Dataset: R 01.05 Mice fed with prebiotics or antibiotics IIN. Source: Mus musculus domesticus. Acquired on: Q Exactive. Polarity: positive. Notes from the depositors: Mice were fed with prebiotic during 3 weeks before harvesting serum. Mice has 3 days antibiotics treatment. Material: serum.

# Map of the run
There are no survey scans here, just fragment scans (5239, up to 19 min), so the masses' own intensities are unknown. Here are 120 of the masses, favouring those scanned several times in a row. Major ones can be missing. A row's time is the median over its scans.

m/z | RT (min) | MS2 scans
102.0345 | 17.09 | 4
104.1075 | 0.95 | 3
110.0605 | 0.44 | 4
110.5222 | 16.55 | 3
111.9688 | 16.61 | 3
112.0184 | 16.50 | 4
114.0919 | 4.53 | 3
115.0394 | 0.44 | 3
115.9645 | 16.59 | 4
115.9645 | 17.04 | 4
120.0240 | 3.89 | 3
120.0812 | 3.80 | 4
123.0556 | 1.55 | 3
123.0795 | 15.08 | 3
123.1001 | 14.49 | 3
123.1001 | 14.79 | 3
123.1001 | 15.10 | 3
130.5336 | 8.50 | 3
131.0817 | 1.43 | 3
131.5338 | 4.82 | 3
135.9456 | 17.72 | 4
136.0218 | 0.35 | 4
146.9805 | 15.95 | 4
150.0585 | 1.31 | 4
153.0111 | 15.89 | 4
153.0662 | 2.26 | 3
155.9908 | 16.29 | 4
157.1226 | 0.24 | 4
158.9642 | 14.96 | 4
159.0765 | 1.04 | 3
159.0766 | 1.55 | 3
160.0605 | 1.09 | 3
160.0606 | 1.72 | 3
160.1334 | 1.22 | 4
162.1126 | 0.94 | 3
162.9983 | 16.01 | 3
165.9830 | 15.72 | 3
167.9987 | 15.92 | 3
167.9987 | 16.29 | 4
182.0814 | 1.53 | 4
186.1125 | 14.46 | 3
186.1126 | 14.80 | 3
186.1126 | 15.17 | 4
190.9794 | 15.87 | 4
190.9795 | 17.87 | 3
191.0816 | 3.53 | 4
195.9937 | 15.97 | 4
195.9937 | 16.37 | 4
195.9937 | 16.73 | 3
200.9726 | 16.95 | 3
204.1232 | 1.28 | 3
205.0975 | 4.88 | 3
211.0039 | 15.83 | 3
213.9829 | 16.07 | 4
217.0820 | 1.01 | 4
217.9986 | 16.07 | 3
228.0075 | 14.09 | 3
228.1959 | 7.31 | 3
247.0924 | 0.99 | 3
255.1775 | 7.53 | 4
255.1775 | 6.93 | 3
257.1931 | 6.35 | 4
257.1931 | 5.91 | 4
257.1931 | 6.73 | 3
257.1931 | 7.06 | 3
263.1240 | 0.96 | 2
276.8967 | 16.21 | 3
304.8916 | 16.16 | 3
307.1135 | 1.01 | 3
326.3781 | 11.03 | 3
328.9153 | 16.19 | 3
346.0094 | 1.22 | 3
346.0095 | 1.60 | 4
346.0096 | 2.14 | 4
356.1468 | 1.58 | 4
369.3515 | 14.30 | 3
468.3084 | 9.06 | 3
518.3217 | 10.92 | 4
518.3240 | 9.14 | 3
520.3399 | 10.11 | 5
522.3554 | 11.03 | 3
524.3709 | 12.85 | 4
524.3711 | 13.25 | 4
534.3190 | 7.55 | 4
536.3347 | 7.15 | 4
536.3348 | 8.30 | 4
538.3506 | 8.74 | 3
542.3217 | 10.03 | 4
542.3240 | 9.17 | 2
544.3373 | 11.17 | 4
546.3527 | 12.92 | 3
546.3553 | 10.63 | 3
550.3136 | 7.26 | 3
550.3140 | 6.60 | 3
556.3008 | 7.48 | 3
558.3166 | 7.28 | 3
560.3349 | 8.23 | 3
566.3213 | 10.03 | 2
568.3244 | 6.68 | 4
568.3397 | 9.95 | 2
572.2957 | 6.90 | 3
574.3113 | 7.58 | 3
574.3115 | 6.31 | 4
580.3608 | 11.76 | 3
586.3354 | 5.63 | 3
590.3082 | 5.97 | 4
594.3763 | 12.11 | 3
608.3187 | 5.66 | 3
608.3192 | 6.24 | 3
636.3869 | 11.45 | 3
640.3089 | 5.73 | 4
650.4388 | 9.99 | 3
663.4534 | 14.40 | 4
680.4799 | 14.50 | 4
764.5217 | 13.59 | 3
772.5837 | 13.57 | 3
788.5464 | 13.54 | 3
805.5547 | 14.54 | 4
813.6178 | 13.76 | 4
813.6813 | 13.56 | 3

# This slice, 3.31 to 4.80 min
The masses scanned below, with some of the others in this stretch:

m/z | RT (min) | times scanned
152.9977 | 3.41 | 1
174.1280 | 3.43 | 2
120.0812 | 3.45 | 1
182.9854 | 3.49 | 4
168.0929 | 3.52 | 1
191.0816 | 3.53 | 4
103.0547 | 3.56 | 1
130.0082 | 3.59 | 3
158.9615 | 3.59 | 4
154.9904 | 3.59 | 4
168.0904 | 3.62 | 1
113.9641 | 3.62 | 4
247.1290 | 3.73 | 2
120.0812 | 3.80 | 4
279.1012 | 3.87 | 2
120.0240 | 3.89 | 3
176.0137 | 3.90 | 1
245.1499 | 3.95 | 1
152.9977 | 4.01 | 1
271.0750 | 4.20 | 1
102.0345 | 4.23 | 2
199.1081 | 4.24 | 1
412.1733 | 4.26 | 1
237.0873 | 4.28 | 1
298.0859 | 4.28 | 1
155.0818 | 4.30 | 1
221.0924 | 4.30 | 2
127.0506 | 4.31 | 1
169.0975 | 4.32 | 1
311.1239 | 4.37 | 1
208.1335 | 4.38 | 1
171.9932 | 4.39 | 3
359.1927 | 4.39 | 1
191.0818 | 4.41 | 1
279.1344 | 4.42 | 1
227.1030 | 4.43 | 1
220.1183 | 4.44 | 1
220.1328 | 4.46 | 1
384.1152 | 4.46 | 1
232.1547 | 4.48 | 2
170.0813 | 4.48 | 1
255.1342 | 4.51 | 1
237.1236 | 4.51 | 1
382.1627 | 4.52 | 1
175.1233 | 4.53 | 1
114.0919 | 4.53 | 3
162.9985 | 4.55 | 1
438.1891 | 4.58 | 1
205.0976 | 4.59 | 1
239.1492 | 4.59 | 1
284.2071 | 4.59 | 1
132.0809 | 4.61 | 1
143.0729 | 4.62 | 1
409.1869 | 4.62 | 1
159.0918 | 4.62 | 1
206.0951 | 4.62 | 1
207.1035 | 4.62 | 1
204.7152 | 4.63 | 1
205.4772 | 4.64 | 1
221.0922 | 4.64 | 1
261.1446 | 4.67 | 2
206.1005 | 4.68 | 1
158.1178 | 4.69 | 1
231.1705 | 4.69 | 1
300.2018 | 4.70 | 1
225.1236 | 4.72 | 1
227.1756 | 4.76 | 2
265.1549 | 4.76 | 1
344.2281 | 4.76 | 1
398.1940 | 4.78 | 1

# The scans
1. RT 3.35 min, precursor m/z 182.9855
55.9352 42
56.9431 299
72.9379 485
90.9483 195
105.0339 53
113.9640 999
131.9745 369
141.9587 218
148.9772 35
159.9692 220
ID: Reads as inorganic or metal-containing ion. (p = 0.80)

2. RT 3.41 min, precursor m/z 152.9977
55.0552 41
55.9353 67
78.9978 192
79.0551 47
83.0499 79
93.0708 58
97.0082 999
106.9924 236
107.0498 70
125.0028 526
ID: Reads as metal adduct ion. (p = 0.77)

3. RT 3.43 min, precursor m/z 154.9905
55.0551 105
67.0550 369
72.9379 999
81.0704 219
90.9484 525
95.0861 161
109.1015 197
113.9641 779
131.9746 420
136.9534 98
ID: Probably not a sample metabolite as such: iron adduct ion, FeC4H7N2O+. (p = 0.95)

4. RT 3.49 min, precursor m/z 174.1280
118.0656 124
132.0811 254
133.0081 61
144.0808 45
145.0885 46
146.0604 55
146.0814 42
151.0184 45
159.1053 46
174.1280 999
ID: Composition C12H16N+; not identified further. This scan alone may not settle the call. (p = 0.96).
Chance of each structure for C12H15N [M+H]+:
- 2,2,4-Trimethyl-1,2-dihydroquinoline, CC1=CC(C)(C)Nc2ccccc21: 0.36
- something else: 0.64
Peak assignments:
- 118.0656 C8H8N+ (loss of C4H8)
- 132.0811 C9H10N+ (loss of C3H6)
- 144.0808 C10H10N+ (loss of C2H6)
- 145.0885 C10H11N+•
- 159.1053 C11H13N+•
- 174.1280 precursor

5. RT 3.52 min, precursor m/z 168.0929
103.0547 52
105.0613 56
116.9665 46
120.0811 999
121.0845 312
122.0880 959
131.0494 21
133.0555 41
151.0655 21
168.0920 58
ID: Losses from the precursor: CH2O2 to 122.0880. By mass alone: 103.0547 C8H7+.

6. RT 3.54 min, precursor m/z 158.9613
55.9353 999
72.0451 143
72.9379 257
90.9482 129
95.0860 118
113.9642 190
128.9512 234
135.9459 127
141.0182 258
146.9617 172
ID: Reads as salt cluster ion. (p = 0.97)

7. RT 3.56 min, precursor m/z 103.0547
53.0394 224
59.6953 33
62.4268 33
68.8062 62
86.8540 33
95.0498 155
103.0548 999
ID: Composition C8H7+; not identified further. This scan alone may not settle the call.

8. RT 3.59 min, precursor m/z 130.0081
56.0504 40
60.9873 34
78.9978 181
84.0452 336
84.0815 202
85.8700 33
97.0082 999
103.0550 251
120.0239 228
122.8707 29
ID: Probably not a sample metabolite as such: aluminium adduct ion, AlC3H5NO3+. (p = 0.52)

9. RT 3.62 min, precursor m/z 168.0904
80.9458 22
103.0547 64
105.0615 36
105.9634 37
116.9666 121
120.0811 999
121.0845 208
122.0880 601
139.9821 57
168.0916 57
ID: By mass alone: 120.0811 C8H10N+, 103.0547 C8H7+.

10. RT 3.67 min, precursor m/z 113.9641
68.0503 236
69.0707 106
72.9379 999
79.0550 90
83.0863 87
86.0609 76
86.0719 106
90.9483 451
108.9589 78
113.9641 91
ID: Probably not a sample metabolite as such: iron adduct ion, FeC2H4NO+. (p = 0.97)

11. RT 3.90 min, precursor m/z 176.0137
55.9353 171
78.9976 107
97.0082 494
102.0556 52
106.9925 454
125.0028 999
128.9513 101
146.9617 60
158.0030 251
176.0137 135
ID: Losses from the precursor: H2O to 158.0030.

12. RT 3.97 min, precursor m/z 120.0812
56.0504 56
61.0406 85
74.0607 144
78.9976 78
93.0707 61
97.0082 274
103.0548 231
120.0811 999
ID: Composition C8H10N+; not identified further.

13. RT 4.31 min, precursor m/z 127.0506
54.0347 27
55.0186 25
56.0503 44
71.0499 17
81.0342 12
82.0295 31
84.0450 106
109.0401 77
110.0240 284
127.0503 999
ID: Neutral formula C5H6N2O2 ([M+H]+); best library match Thymine, SMILES Cc1cnc(O)nc1O.
Peak assignments:
- 54.0347 C3H4N+ (loss of C2H3NO2)
- 56.0503 C3H6N+ (loss of C2HNO2)
- 82.0295 C4H4NO+ (loss of CH3NO)
- 84.0450 C4H6NO+ (loss of HNCO)
- 109.0401 C5H5N2O+ (loss of H2O)
- 110.0240 C5H4NO2+ (loss of NH3)
- 127.0503 precursor

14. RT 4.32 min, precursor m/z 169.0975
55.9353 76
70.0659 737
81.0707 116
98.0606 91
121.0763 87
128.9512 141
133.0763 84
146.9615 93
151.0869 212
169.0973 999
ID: Composition C8H13N2O2+; not identified further. (p = 0.93).
Chance of each structure for C8H12N2O2 [M+H]+:
- Cyclo(-Ala-Pro), CC1N=C(O)C2CCCN2C1=O: 0.21
- 2-[5-(2-hydroxyethyl)pyrazin-2-yl]ethanol, OCCc1cnc(CCO)cn1: 0.03
- something else: 0.76
Peak assignments:
- 70.0659 C4H8N+ (loss of C4H5NO2)
- 81.0707 C6H9+ (loss of C2H4N2O2)
- 98.0606 C5H8NO+ (loss of C3H5NO)
- 121.0763 C7H9N2+ (loss of CH4O2)
- 133.0763 C8H9N2+ (loss of 2 H2O)
- 151.0869 C8H11N2O+ (loss of H2O)
- 169.0973 precursor

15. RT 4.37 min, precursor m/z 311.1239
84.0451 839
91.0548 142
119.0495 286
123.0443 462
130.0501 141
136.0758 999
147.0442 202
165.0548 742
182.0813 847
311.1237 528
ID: [M+H]+, C14H18N2O6, OC(=O)C(N)CCC(O)=NC(Cc1ccc(O)cc1)C(=O)O, Glutamyltyrosine [level 2].
Peak assignments:
- 84.0451 C4H6NO+
- 91.0548 C7H7+ benzyl/tropylium
- 119.0495 C8H7O+ (loss of C6H12N2O5)
- 123.0443 C7H7O2+ (loss of C7H12N2O4)
- 130.0501 C5H8NO3+ (loss of C9H11NO3)
- 136.0758 C8H10NO+ tyrosine immonium
- 147.0442 C9H7O2+ (loss of C5H12N2O4)
- 165.0548 C9H9O3+ (piece *C(Cc1ccc(O)cc1)C(=O)O)
- 182.0813 C9H12NO3+ (loss of C5H7NO3)
- 311.1237 precursor

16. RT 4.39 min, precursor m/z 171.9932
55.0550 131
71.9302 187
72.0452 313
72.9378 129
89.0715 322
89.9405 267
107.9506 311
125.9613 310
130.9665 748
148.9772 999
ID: Reads as inorganic or metal-containing ion. (p = 0.80)

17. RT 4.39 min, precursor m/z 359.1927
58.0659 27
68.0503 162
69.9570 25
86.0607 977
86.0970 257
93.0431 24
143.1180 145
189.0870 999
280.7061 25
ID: Likely formula C15H26N4O6 ([M+H]+, ion C15H27N4O6+). (p = 0.99). Class: Carboxylic acids and derivatives.
Chance of each structure for C15H26N4O6 [M+H]+:
- CC(C)CC(NC(=O)CN)C(=O)N1CC(O)CC1C(=O)NCC(=O)O (in silico): 0.10
- CCC(C)C(NC(=O)CN)C(=O)N1CC(O)CC1C(=O)NCC(=O)O (in silico): 0.04
- something else: 0.86
Peak assignments:
- 68.0503 C4H6N+
- 86.0607 C4H8NO+
- 86.0970 C5H12N+
- 143.1180 C7H15N2O+
- 189.0870 C7H13N2O4+ (loss of C8H14N2O2)

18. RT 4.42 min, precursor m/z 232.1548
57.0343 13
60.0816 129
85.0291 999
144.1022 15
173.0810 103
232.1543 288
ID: acylcarnitine; CAR 4:0; C11H21NO4; [M+H]+.
Peak assignments:
- 60.0816 C3H10N+ (loss of C8H12O4)
- 85.0291 C4H5O2+ (loss of C7H17NO2)
- 173.0810 C8H13O4+ (loss of C3H9N)
- 232.1543 precursor

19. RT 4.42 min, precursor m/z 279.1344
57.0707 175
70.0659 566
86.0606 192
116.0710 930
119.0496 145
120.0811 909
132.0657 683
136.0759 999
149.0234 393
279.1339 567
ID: [M+H]+ of C14H18N2O4. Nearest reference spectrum tyrosyl-proline, NC(Cc1ccc(O)cc1)C(=O)N1CCCC1C(=O)O; the fit is partial, so an isomer is as likely.
Peak assignments:
- 70.0659 C4H8N+
- 116.0710 C5H10NO2+ (loss of C9H9NO2)
- 119.0496 C8H7O+ (loss of C6H12N2O3)
- 120.0811 C8H10N+ (loss of C6H9NO4)
- 136.0759 C8H10NO+ (loss of C6H9NO3)
- 149.0234 C8H5O3+ (loss of C6H14N2O)
- 279.1339 precursor

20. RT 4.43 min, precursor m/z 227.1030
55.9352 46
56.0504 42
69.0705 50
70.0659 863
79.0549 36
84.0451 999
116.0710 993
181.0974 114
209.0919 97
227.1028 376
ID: Level 2: PyroGlu-Pro | C10H14N2O4 | [M+H]+ | O=C1CCC(C(=O)N2CCCC2C(=O)O)N1.
Peak assignments:
- 56.0504 C3H6N+ (loss of C7H9NO4)
- 70.0659 C4H8N+ pyrrolinium (proline/pyrrolidine immonium)
- 84.0451 C4H6NO+ (piece *C1CCC(=O)N1)
- 116.0710 C5H10NO2+ (loss of C5H5NO2)
- 181.0974 C9H13N2O2+ (loss of CH2O2)
- 227.1028 precursor

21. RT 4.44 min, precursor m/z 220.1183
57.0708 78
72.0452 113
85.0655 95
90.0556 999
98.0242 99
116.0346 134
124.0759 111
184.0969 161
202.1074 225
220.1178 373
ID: [M+H]+, C9H17NO5, CC(C)(CO)C(O)C(=O)NCCC(=O)O, pantothenic acid [level 2].
Peak assignments:
- 57.0708 C4H9+ (loss of C5H9NO5)
- 72.0452 C3H6NO+ (loss of C6H12O4)
- 85.0655 C5H9O+ (loss of C4H9NO4)
- 90.0556 C3H8NO2+ (loss of C6H10O3)
- 98.0242 C4H4NO2+
- 116.0346 C4H6NO3+ (piece *C(=O)NCCC(=O)O)
- 124.0759 C7H10NO+
- 184.0969 C9H14NO3+ (loss of 2 H2O)
- 202.1074 C9H16NO4+ (loss of H2O)
- 220.1178 precursor

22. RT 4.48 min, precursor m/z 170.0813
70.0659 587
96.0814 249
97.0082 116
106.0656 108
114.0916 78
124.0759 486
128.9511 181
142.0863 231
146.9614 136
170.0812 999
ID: Ion formula probably C8H12NO3+. (p = 0.71).
Peak assignments:
- 70.0659 C4H8N+ (loss of C4H4O3)
- 96.0814 C6H10N+ (loss of C2H2O3)
- 106.0656 C7H8N+ (loss of CH2O2 + H2O)
- 114.0916 C6H12NO+ (loss of C2O2)
- 124.0759 C7H10NO+ (loss of CH2O2)
- 142.0863 C7H12NO2+ (loss of CO)
- 170.0812 precursor

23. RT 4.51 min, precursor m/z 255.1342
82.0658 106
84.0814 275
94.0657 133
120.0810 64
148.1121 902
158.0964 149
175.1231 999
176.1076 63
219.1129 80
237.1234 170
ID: Likely pyrraline, NC(CCCCn1c(C=O)ccc1CO)C(=O)O (C12H18N2O4, [M+H]+). (p = 0.70).
Chance of each structure for C12H18N2O4 [M+H]+:
- pyrraline, NC(CCCCn1c(C=O)ccc1CO)C(=O)O: 0.70
- NC(CCCCc1cc(CO)[nH]c1C=O)C(=O)O: 0.04
- something else: 0.26
Peak assignments:
- 82.0658 C5H8N+ (loss of C7H11NO4)
- 84.0814 C5H10N+ (loss of C7H9NO4)
- 94.0657 C6H8N+ (loss of C6H11NO4)
- 120.0810 C8H10N+ (loss of C4H9NO4)
- 148.1121 C10H14N+ (loss of C2H5NO4)
- 158.0964 C11H12N+
- 175.1231 C11H15N2+ (loss of CH4O4)
- 176.1076 C11H14NO+ (loss of CH5NO3)
- 219.1129 C12H15N2O2+ (loss of 2 H2O)
- 237.1234 C12H17N2O3+ (loss of H2O)

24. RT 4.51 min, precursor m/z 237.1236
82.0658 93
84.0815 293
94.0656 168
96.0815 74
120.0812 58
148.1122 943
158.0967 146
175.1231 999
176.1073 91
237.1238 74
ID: Appears at about the same time as scan 23, and together they fit one molecule, C12H18N2O4, as [M+H]+ there and [M+H-H2O]+ here. That would make the ion C12H17N2O3+.
Peak assignments:
- 82.0658 C5H8N+ (loss of C7H9NO3)
- 84.0815 C5H10N+ (loss of C7H7NO3)
- 94.0656 C6H8N+ (loss of C6H9NO3)
- 96.0815 C6H10N+ (loss of C6H7NO3)
- 120.0812 C8H10N+ (loss of C4H7NO3)
- 148.1122 C10H14N+ (loss of C2H3NO3)
- 158.0967 C11H12N+ (loss of CH5NO3)
- 175.1231 C11H15N2+ (loss of CH2O3)
- 176.1073 C11H14NO+ (loss of CH3NO2)
- 237.1238 precursor

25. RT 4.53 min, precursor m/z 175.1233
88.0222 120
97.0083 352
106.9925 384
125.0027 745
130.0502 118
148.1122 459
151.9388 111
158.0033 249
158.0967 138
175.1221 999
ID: Losses from the precursor: NH3 to 158.0967, HCN to 148.1122. By mass alone: 158.0967 C11H12N+, 148.1122 C10H14N+.

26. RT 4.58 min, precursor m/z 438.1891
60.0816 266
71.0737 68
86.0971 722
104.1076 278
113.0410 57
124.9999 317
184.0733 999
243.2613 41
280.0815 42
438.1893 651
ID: By mass alone: 104.1076 C5H14NO+, 86.0971 C5H12N+, 60.0816 C3H10N+. Ranked ion formulas (unconfirmed): C23H29NNaO6+ 0.35; C20H33KNO7+ 0.10.

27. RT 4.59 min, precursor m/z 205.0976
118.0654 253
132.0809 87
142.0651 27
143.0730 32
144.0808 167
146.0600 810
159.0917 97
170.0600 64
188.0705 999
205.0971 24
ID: [M+H]+, C11H12N2O2, NC(Cc1c[nH]c2ccccc12)C(=O)O, Tryptophan [level 2] The isomer O=C(O)CNCc1c[nH]c2ccccc12 fits about as well.
Peak assignments:
- 118.0654 C8H8N+ (loss of C3H5NO2)
- 132.0809 C9H10N+ (loss of C2H3NO2)
- 142.0651 C10H8N+ (loss of CH5NO2)
- 144.0808 C10H10N+ (loss of CH3NO2)
- 146.0600 C9H8NO+ (loss of C2H5NO)
- 159.0917 C10H11N2+ (loss of CH2O2)
- 170.0600 C11H8NO+ (loss of H2O + NH3)
- 188.0705 C11H10NO2+ (loss of NH3)
- 205.0971 precursor

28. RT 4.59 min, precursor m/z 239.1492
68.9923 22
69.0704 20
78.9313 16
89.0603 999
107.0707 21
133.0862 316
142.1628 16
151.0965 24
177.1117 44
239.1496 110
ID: Composition C10H23O6+; not identified further. (p = 1.00). Class: Organooxygen compounds. May be an in-source fragment.
Peak assignments:
- 89.0603 C4H9O2+ (loss of C6H14O4)
- 133.0862 C6H13O3+ (loss of C4H10O3)
- 239.1496 precursor

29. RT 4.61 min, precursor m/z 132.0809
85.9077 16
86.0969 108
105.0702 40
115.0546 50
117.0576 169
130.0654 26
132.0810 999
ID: Composition C9H10N+; not identified further. (p = 1.00).
Peak assignments:
- 105.0702 C8H9+ (loss of HCN)
- 115.0546 C9H7+ (loss of NH3)
- 117.0576 C8H7N+•
- 132.0810 precursor

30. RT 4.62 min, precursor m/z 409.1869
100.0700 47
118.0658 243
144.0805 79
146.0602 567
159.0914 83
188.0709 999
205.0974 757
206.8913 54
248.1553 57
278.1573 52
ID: Comes out with scan 27, and together they fit one molecule, C11H12N2O2, as [M+H]+ there and [2M+H]+ here. So this ion is probably C22H25N4O4+.
Peak assignments:
- 118.0658 C8H8N+
- 144.0805 C10H10N+
- 146.0602 C9H8NO+
- 159.0914 C10H11N2+
- 188.0709 C11H10NO2+
- 205.0974 C11H13N2O2+

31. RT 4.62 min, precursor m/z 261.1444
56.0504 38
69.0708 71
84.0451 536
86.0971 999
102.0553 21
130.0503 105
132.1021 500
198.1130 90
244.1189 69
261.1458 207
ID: [M+H]+ of gamma-Glutamylleucine (C11H20N2O5); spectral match. O=C(O)C(CC(C)C)NC(=O)CCC(N)C(=O)O No standard was run, so an isomer is possible.
Peak assignments:
- 56.0504 C3H6N+
- 84.0451 C4H6NO+ (loss of C7H15NO4)
- 86.0971 C5H12N+ (loss of C6H9NO5)
- 102.0553 C4H8NO2+ (loss of C7H13NO3)
- 130.0503 C5H8NO3+ (loss of C6H13NO2)
- 132.1021 C6H14NO2+ (loss of C5H7NO3)
- 198.1130 C10H16NO3+ (loss of CH5NO2)
- 244.1189 C11H18NO5+ (loss of NH3)
- 261.1458 precursor

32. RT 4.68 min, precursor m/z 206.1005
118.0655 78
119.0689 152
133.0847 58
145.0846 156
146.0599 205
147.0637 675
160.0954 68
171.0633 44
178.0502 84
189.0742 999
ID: Probably not a sample metabolite as such: magnesium adduct ion, MgC8H17NO2Na+. (p = 0.74)

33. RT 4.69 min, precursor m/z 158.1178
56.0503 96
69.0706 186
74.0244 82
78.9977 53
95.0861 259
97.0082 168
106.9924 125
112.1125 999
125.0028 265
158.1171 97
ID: Composition C8H16NO2+; not identified further. (p = 0.99). Class: Carboxylic acids and derivatives.
Chance of each structure for C8H15NO2 [M+H]+:
- 2-aminooct-5-enoic acid, CCC=CCCC(N)C(=O)O: 0.28
- 5-propylpyrrolidine-2-carboxylic acid, CCCC1CCC(C(=O)O)N1: 0.04
- something else: 0.68
Peak assignments:
- 56.0503 C3H6N+ (loss of C5H10O2)
- 69.0706 C5H9+ (loss of C3H7NO2)
- 74.0244 C2H4NO2+ (loss of C6H12)
- 95.0861 C7H11+ (loss of CH5NO2)
- 112.1125 C7H14N+ (loss of CH2O2)
- 158.1171 precursor

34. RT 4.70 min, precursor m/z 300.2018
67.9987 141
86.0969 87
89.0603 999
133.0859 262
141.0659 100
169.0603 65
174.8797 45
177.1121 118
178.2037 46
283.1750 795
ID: Tentatively Hexaethylene glycol, OCCOCCOCCOCCOCCOCCO (C12H26O7, [M+NH4]+). This ion alone may not settle the call. (p = 0.53).
Peak assignments:
- 89.0603 C4H9O2+
- 133.0859 C6H13O3+

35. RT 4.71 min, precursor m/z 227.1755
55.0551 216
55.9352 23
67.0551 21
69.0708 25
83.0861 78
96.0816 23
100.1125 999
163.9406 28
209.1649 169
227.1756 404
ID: Composition C12H23N2O2+; not identified further. (p = 1.00).
Peak assignments:
- 55.0551 C4H7+ (loss of C8H16N2O2)
- 83.0861 C6H11+ (loss of C6H12N2O2)
- 100.1125 C6H14N+ (loss of C6H9NO2)
- 209.1649 C12H21N2O+ (loss of H2O)
- 227.1756 precursor

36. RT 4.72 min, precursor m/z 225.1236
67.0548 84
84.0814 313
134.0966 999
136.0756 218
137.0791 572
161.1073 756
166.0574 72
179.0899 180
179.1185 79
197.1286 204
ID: Likely formula C11H16N2O3 ([M+H]+, ion C11H17N2O3+). (p = 0.85).
Chance of each structure for C11H16N2O3 [M+H]+:
- 2-amino-6-(2-formylpyrrol-1-yl)hexanoic acid, NC(CCCCn1cccc1C=O)C(=O)O: 0.52
- something else: 0.48
Peak assignments:
- 67.0548 C5H7+ (loss of C6H10N2O3)
- 84.0814 C5H10N+ (loss of C6H7NO3)
- 134.0966 C9H12N+ (loss of C2H5NO3)
- 136.0756 C8H10NO+ (loss of C3H7NO2)
- 161.1073 C10H13N2+ (loss of CH2O2 + H2O)
- 179.1185 C10H15N2O+ (loss of CH2O2)
- 197.1286 C10H17N2O2+ (loss of CO)

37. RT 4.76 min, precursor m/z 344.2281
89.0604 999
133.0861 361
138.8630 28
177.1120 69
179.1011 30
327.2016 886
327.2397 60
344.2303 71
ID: heptaethylene glycol, OCCOCCOCCOCCOCCOCCOCCO; C14H30O8, [M+NH4]+. No standard was run. (p = 0.94). Class: Organooxygen compounds.
Chance of each structure for C14H30O8 [M+NH4]+:
- heptaethylene glycol, OCCOCCOCCOCCOCCOCCOCCO: 0.94
- something else: 0.06
Peak assignments:
- 89.0604 C4H9O2+ (piece *CCOCCO)
- 133.0861 C6H13O3+ (piece *CCOCCOCCO)
- 177.1120 C8H17O4+ (piece *CCOCCOCCOCCO)
- 327.2016 C14H31O8+ (loss of NH3)
- 344.2303 precursor

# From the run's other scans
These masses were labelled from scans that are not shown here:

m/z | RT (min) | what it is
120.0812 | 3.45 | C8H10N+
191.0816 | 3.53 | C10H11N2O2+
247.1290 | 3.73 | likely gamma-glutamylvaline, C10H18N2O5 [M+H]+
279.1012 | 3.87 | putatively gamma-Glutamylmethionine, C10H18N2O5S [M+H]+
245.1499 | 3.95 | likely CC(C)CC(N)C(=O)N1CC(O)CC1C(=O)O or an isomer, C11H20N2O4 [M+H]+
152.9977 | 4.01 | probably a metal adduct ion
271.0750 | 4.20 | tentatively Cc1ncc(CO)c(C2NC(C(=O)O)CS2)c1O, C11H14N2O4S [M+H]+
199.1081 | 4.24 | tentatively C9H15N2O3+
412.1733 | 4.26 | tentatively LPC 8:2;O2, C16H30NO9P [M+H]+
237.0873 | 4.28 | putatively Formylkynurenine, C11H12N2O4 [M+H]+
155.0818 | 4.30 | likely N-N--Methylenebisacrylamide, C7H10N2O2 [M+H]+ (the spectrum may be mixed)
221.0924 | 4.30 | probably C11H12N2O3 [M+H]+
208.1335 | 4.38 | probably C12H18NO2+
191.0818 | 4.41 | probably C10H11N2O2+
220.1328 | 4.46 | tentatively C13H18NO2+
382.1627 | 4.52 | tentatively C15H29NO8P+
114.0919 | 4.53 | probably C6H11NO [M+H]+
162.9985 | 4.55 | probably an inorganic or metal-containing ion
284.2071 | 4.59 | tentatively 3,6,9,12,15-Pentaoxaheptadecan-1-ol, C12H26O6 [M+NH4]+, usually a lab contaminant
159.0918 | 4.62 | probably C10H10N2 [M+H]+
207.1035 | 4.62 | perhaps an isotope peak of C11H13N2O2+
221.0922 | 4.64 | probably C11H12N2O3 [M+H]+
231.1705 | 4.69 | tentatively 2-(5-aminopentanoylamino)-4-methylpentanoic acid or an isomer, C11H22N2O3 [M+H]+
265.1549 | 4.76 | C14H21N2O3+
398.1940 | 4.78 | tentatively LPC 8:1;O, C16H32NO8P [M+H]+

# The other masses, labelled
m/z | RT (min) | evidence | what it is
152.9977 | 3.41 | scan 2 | probably a metal adduct ion
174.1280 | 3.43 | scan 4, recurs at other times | probably C12H16N+ (perhaps background, or a peak's tail)
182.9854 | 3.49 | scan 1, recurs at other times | probably an inorganic or metal-containing ion (perhaps background, or a peak's tail)
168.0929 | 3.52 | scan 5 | unassigned
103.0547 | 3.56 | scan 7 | probably C8H7+
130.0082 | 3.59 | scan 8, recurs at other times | probably an aluminium adduct ion (perhaps background, or a peak's tail)
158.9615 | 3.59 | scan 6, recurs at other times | probably a salt cluster ion (perhaps background, or a peak's tail)
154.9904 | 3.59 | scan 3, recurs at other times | probably an iron adduct ion (perhaps background, or a peak's tail)
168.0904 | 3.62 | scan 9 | unassigned
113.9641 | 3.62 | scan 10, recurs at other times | probably an iron adduct ion (perhaps background, or a peak's tail)
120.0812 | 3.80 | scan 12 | probably C8H10N+
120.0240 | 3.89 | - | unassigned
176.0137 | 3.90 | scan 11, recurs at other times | unassigned (perhaps background, or a peak's tail)
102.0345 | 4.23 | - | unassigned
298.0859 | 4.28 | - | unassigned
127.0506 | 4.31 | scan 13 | putatively Thymine, C5H6N2O2 [M+H]+
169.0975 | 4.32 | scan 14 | C8H13N2O2+
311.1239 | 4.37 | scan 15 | putatively Glutamyltyrosine, C14H18N2O6 [M+H]+
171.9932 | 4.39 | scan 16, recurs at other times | probably an inorganic or metal-containing ion (perhaps background, or a peak's tail)
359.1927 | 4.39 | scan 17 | probably C15H26N4O6 [M+H]+
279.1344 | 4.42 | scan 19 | tentatively tyrosyl-proline or an isomer, C14H18N2O4 [M+H]+
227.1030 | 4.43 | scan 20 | putatively PyroGlu-Pro, C10H14N2O4 [M+H]+
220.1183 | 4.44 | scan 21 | putatively pantothenic acid, C9H17NO5 [M+H]+
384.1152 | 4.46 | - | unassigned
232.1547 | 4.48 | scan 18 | CAR 4:0, C11H21NO4 [M+H]+
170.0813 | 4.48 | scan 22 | tentatively C8H12NO3+
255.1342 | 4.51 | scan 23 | likely pyrraline, C12H18N2O4 [M+H]+
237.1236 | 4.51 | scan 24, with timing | probably [M+H-H2O]+ of the molecule that gives 255.1342 (likely pyrraline)
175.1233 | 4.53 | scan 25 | unassigned
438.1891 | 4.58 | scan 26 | unassigned
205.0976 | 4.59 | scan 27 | putatively Tryptophan or an isomer, C11H12N2O2 [M+H]+
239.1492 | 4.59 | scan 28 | C10H23O6+
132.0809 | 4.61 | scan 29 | C9H10N+
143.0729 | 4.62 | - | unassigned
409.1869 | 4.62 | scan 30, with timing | probably [2M+H]+ of the molecule that gives 205.0976 (putatively Tryptophan or an isomer)
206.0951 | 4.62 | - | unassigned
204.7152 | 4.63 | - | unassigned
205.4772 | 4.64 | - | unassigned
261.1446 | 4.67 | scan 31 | putatively gamma-Glutamylleucine or an isomer, C11H20N2O5 [M+H]+
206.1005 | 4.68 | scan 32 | probably a magnesium adduct ion
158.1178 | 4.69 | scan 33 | C8H16NO2+
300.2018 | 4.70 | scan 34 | tentatively Hexaethylene glycol, C12H26O7 [M+NH4]+, usually a lab contaminant
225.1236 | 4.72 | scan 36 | probably C11H16N2O3 [M+H]+
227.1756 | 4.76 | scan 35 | C12H23N2O2+
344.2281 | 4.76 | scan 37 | heptaethylene glycol, C14H30O8 [M+NH4]+, usually a lab contaminant

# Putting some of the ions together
- At 4.51 min, 2 masses probably come from one molecule, likely pyrraline (C12H18N2O4): 255.1342 [M+H]+ and 237.1236 [M+H-H2O]+.
- At 4.59 min, 2 masses probably come from one molecule, putatively Tryptophan or an isomer (C11H12N2O2): 205.0976 [M+H]+ and 409.1869 [2M+H]+.